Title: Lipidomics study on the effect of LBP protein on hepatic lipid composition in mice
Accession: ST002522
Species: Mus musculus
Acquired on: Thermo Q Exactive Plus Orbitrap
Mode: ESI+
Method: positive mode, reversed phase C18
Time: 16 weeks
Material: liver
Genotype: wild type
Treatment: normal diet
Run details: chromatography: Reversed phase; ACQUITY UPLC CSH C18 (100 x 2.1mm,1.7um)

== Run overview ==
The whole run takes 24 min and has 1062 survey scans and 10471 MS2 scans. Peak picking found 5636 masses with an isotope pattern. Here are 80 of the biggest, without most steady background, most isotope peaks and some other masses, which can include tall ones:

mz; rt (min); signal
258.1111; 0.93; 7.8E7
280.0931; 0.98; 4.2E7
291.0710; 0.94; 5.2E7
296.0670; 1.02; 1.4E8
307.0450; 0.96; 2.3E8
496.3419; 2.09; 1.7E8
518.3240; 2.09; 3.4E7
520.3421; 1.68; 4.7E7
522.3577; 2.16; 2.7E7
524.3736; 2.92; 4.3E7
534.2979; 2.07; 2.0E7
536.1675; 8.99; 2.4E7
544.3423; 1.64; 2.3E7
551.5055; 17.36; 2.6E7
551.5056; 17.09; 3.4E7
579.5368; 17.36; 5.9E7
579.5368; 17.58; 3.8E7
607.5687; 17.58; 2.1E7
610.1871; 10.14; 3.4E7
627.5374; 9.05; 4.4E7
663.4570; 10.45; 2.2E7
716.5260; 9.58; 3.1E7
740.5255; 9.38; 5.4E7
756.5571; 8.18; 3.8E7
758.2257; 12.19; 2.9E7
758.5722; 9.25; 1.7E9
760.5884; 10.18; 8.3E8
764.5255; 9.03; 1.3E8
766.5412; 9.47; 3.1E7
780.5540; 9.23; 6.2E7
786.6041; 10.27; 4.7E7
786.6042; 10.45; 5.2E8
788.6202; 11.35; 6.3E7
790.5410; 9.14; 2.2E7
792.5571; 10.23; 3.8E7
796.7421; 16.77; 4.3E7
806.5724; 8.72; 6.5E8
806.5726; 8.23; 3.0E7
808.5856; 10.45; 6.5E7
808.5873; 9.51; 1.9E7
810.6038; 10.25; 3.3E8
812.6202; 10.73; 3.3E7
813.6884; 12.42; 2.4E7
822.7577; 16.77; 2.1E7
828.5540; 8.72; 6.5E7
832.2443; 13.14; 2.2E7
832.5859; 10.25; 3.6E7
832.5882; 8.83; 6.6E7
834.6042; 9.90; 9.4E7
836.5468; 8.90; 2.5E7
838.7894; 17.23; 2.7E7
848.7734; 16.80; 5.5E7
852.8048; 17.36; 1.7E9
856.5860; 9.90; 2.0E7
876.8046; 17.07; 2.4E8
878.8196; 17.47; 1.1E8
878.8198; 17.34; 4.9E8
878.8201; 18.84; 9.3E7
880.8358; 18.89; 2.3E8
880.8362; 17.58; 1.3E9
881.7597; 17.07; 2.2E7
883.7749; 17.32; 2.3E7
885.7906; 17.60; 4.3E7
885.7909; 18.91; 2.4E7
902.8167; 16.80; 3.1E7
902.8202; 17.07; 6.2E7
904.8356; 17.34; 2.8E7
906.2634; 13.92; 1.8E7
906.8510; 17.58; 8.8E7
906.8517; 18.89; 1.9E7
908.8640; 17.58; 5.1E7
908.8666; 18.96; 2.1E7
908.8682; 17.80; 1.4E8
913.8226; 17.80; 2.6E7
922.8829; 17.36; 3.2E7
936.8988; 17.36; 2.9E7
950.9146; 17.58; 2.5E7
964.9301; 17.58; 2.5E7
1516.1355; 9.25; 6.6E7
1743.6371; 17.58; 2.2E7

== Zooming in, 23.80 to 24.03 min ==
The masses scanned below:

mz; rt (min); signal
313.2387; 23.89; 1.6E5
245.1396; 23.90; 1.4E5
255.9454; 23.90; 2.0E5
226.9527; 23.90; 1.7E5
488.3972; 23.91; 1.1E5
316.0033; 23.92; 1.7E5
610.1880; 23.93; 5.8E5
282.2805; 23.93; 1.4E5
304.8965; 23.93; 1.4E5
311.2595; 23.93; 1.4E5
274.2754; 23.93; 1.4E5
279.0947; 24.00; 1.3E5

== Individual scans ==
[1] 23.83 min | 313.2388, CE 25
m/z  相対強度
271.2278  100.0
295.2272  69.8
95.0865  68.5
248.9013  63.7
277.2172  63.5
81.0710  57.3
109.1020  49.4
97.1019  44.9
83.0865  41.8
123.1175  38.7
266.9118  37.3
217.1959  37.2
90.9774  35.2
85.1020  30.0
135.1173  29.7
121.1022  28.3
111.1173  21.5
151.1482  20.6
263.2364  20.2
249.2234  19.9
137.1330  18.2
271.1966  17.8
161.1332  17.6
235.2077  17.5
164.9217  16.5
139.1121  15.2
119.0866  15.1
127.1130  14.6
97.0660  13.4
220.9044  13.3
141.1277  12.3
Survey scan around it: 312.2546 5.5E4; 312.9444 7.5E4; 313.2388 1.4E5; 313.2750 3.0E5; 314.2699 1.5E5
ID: The ion is C18H33O4+. Confidence 0.99. The spectrum may be mixed.
Peaks:
- 81.0710 = C6H9+
- 83.0865 = C6H11+
- 85.1020 = C6H13+
- 95.0865 = C7H11+
- 97.0660 = C6H9O+
- 97.1019 = C7H13+
- 109.1020 = C8H13+
- 111.1173 = C8H15+
- 119.0866 = C9H11+
- 121.1022 = C9H13+ (loss of C9H20O4)
- 123.1175 = C9H15+ (loss of C9H18O4)
- 127.1130 = C8H15O+ (loss of C10H18O3)
- 135.1173 = C10H15+ (loss of C8H18O4)
- 137.1330 = C10H17+ (loss of C8H16O4)
- 139.1121 = C9H15O+ (loss of C9H18O3)
- 141.1277 = C9H17O+ (loss of C9H16O3)
- 161.1332 = C12H17+
- 235.2077 = C16H27O+ (loss of C2H6O3)
- 249.2234 = C17H29O+ (loss of CH2O2 + H2O)

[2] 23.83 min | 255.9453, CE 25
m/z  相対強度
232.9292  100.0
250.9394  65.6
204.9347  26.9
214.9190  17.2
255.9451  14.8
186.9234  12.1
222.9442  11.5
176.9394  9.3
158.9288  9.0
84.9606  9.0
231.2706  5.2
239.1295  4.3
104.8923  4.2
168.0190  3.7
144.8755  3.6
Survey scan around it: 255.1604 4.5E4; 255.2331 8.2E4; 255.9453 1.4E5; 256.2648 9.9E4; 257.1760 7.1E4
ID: Reads as inorganic or metal-containing ion. Confidence 0.80. The spectrum may be mixed.

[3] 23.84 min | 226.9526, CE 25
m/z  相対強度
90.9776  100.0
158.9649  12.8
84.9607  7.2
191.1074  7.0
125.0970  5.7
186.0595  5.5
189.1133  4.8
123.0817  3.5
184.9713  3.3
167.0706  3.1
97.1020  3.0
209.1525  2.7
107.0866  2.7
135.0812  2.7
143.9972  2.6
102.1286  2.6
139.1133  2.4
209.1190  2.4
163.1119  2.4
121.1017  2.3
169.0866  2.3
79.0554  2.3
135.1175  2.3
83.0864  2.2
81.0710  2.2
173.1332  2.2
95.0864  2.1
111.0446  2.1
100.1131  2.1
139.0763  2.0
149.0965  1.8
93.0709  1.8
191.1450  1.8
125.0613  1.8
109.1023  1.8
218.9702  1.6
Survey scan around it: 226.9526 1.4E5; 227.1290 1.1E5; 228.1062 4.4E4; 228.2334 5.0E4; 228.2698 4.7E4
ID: Reads as salt cluster ion. Confidence 0.97. The spectrum may be mixed.

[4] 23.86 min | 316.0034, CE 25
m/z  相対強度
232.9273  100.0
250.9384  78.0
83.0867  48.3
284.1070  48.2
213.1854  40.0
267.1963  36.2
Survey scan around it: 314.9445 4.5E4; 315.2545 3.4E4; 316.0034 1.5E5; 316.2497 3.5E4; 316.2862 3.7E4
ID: Reads as inorganic or metal-containing ion. A better scan would help confirm this. Confidence 0.78.

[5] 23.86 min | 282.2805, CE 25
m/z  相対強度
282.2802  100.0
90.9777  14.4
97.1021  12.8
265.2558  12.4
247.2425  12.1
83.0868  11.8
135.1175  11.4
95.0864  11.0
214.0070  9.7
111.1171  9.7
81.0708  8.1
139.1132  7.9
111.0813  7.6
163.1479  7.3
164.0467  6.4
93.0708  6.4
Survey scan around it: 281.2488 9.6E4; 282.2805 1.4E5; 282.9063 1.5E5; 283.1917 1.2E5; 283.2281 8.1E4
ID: The ion is C18H36NO+. Confidence 1.00. Class: Fatty Acyls.
Peaks:
- 81.0708 = C6H9+
- 83.0868 = C6H11+ (loss of C12H25NO)
- 93.0708 = C7H9+
- 95.0864 = C7H11+ (loss of C11H25NO)
- 97.1021 = C7H13+ (loss of C11H23NO)
- 111.0813 = C7H11O+ (loss of C11H25N)
- 111.1171 = C8H15+ (loss of C10H21NO)
- 135.1175 = C10H15+
- 139.1132 = C9H15O+ (loss of C9H21N)
- 265.2558 = C18H33O+ (loss of NH3)
- 282.2802 = C18H36NO+ precursor

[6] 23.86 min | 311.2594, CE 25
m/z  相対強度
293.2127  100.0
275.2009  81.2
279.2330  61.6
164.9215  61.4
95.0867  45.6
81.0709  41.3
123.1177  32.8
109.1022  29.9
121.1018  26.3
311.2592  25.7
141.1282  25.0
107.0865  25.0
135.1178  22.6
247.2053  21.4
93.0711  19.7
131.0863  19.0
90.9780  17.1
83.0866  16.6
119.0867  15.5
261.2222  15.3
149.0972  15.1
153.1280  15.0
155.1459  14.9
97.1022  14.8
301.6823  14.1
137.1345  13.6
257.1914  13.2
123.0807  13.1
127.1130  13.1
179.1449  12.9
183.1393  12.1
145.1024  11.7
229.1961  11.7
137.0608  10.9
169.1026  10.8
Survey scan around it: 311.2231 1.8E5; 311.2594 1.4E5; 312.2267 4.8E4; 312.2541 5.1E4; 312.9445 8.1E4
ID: The ion is C19H35O3+. A better scan would help confirm this. Confidence 0.98. The spectrum may be mixed.
Peaks:
- 81.0709 = C6H9+
- 83.0866 = C6H11+
- 93.0711 = C7H9+
- 95.0867 = C7H11+
- 97.1022 = C7H13+
- 107.0865 = C8H11+
- 109.1022 = C8H13+
- 119.0867 = C9H11+
- 121.1018 = C9H13+ (loss of C10H22O3)
- 123.0807 = C8H11O+ (loss of C11H24O2)
- 123.1177 = C9H15+ (loss of C10H20O3)
- 127.1130 = C8H15O+ (loss of C11H20O2)
- 131.0863 = C10H11+
- 135.1178 = C10H15+ (loss of C9H20O3)
- 137.0608 = C8H9O2+
- 137.1345 = C10H17+ (loss of C9H18O3)
- 141.1282 = C9H17O+ (loss of C10H18O2)
- 145.1024 = C11H13+
- 149.0972 = C10H13O+
- 153.1280 = C10H17O+ (loss of C9H18O2)
- 179.1449 = C12H19O+ (loss of C7H16O2)
- 183.1393 = C11H19O2+ (loss of C8H16O)
- 229.1961 = C17H25+
- 311.2592 = C19H35O3+ precursor

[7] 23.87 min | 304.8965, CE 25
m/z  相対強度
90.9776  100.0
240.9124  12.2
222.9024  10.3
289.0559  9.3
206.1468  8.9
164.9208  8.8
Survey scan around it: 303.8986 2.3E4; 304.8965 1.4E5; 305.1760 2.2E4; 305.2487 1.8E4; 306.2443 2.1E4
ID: Reads as inorganic or metal-containing ion. Confidence 0.80.

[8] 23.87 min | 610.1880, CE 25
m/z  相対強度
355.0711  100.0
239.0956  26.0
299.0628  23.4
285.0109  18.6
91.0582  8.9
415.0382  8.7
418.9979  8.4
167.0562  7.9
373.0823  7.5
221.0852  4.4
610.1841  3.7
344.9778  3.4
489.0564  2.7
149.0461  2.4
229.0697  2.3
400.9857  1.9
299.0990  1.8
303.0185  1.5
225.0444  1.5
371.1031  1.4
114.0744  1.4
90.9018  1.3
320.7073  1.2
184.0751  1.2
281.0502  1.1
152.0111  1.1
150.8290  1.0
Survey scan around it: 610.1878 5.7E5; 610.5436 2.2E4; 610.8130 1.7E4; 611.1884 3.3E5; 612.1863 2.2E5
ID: Reads as siloxane background ion. Confidence 0.95.

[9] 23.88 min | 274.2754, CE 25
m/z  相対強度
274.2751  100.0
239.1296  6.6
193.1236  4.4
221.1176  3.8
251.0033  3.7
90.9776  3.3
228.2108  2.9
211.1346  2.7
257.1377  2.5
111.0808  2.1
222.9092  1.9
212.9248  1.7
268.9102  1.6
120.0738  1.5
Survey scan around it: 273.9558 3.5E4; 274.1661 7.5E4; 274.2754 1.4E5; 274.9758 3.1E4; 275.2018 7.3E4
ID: Ion formula probably C16H36NO2+. The spectrum may be mixed.

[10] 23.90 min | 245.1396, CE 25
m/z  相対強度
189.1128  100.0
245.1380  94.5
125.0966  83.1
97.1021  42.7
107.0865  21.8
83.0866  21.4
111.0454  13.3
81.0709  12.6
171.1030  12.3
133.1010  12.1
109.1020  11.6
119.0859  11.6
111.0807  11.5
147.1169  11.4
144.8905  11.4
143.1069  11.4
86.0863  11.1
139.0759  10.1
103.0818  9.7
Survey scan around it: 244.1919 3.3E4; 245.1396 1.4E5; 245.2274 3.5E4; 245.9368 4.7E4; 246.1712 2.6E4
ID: Precursor loses C6H10O5 to 83.0866. Fragments with one fitting formula: 171.1030 C9H15O3+, 111.0454 C6H7O2+, 109.1020 C8H13+, 107.0865 C8H11+, 97.1021 C7H13+, 83.0866 C6H11+, 81.0709 C6H9+. No formula scored well. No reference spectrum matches.

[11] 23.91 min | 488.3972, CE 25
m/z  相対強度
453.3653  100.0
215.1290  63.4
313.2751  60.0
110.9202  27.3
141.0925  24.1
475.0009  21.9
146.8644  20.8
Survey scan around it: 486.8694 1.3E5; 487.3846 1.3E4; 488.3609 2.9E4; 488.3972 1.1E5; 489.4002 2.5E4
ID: The ion is C27H54NO6+. A better scan would help confirm this.

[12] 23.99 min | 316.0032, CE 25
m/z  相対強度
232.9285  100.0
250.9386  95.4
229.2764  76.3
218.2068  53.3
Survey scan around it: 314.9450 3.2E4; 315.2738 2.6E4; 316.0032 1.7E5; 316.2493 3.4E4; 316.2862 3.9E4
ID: Reads as inorganic or metal-containing ion. Confidence 0.80.

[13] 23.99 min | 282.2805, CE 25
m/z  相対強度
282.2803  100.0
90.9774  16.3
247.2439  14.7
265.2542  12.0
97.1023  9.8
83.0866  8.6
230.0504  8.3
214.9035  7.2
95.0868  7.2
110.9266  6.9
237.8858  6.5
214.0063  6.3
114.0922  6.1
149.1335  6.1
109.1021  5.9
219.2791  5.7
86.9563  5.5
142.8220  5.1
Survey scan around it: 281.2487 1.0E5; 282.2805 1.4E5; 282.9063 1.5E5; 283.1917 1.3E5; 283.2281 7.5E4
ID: The ion is C18H36NO+. Confidence 0.98.
Peaks:
- 83.0866 = C6H11+ (loss of C12H25NO)
- 95.0868 = C7H11+ (loss of C11H25NO)
- 97.1023 = C7H13+ (loss of C11H23NO)
- 109.1021 = C8H13+ (loss of C10H23NO)
- 114.0922 = C6H12NO+ (loss of C12H24)
- 149.1335 = C11H17+
- 247.2439 = C18H31+ (loss of H2O + NH3)
- 265.2542 = C18H33O+ (loss of NH3)
- 282.2803 = C18H36NO+ precursor

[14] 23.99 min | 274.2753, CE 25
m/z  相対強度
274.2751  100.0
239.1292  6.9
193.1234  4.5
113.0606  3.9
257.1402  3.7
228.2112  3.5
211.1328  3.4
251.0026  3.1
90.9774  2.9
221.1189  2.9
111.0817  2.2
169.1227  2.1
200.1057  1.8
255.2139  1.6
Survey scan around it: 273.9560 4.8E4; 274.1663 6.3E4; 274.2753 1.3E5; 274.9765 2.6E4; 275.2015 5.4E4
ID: Ion formula probably C16H36NO2+. The spectrum may be mixed.

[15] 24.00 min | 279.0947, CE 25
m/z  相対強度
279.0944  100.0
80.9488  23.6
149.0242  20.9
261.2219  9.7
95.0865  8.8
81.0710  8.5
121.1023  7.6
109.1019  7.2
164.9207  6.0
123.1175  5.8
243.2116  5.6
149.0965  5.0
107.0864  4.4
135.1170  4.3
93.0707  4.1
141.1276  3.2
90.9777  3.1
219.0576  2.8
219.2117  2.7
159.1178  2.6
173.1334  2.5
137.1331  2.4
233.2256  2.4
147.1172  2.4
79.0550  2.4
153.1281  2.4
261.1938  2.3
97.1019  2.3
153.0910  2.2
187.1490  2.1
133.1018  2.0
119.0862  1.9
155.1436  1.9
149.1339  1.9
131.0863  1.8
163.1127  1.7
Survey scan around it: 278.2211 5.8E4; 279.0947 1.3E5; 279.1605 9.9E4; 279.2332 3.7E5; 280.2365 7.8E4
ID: Ion formula probably C18H16OP+. This spectrum alone may not be enough to confirm it. The spectrum may be mixed.

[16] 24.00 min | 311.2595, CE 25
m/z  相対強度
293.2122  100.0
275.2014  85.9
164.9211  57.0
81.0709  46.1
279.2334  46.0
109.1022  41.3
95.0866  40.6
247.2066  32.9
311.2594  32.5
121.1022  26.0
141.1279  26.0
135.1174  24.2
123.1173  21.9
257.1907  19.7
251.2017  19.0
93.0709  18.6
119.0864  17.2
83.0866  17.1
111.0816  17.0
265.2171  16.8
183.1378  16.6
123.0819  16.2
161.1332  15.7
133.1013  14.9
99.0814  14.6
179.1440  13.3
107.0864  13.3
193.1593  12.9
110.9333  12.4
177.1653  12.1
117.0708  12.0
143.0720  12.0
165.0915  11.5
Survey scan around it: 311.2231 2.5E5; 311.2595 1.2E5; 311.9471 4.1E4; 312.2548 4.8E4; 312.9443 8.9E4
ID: The ion is C19H35O3+. A better scan would help confirm this. Confidence 0.97. The spectrum may be mixed.
Peaks:
- 81.0709 = C6H9+
- 83.0866 = C6H11+
- 93.0709 = C7H9+
- 95.0866 = C7H11+
- 99.0814 = C6H11O+
- 107.0864 = C8H11+
- 109.1022 = C8H13+
- 111.0816 = C7H11O+
- 117.0708 = C9H9+
- 119.0864 = C9H11+
- 121.1022 = C9H13+ (loss of C10H22O3)
- 123.0819 = C8H11O+ (loss of C11H24O2)
- 123.1173 = C9H15+ (loss of C10H20O3)
- 133.1013 = C10H13+
- 135.1174 = C10H15+ (loss of C9H20O3)
- 141.1279 = C9H17O+ (loss of C10H18O2)
- 143.0720 = C7H11O3+ (loss of C12H24)
- 161.1332 = C12H17+
- 165.0915 = C10H13O2+
- 177.1653 = C13H21+ (loss of C6H14O3)
- 179.1440 = C12H19O+ (loss of C7H16O2)
- 193.1593 = C13H21O+ (loss of C6H14O2)
- 251.2017 = C16H27O2+ (loss of C3H8O)
- 279.2334 = C18H31O2+ (loss of CH4O)
- 311.2594 = C19H35O3+ precursor

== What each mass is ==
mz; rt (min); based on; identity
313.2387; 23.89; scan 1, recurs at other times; C18H33O4+ (the spectrum may be mixed) (perhaps background, or a peak's tail)
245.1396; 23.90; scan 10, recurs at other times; no label (perhaps background, or a peak's tail)
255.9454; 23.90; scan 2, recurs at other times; probably an inorganic or metal-containing ion (perhaps background, or a peak's tail)
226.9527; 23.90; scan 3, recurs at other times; probably a salt cluster ion (perhaps background, or a peak's tail)
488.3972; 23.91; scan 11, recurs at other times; probably C27H54NO6+ (perhaps background, or a peak's tail)
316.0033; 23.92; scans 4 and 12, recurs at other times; probably an inorganic or metal-containing ion (perhaps background, or a peak's tail)
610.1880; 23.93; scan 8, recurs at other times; probably a siloxane background ion (perhaps background, or a peak's tail)
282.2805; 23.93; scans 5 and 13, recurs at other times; C18H36NO+ (perhaps background, or a peak's tail)
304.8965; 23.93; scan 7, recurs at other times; probably an inorganic or metal-containing ion (perhaps background, or a peak's tail)
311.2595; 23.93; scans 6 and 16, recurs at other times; probably C19H35O3+ (the spectrum may be mixed) (perhaps background, or a peak's tail)
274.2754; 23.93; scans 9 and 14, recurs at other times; tentatively C16H36NO2+ (the spectrum may be mixed) (perhaps background, or a peak's tail)
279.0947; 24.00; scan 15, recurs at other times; tentatively C18H16OP+ (the spectrum may be mixed) (perhaps background, or a peak's tail)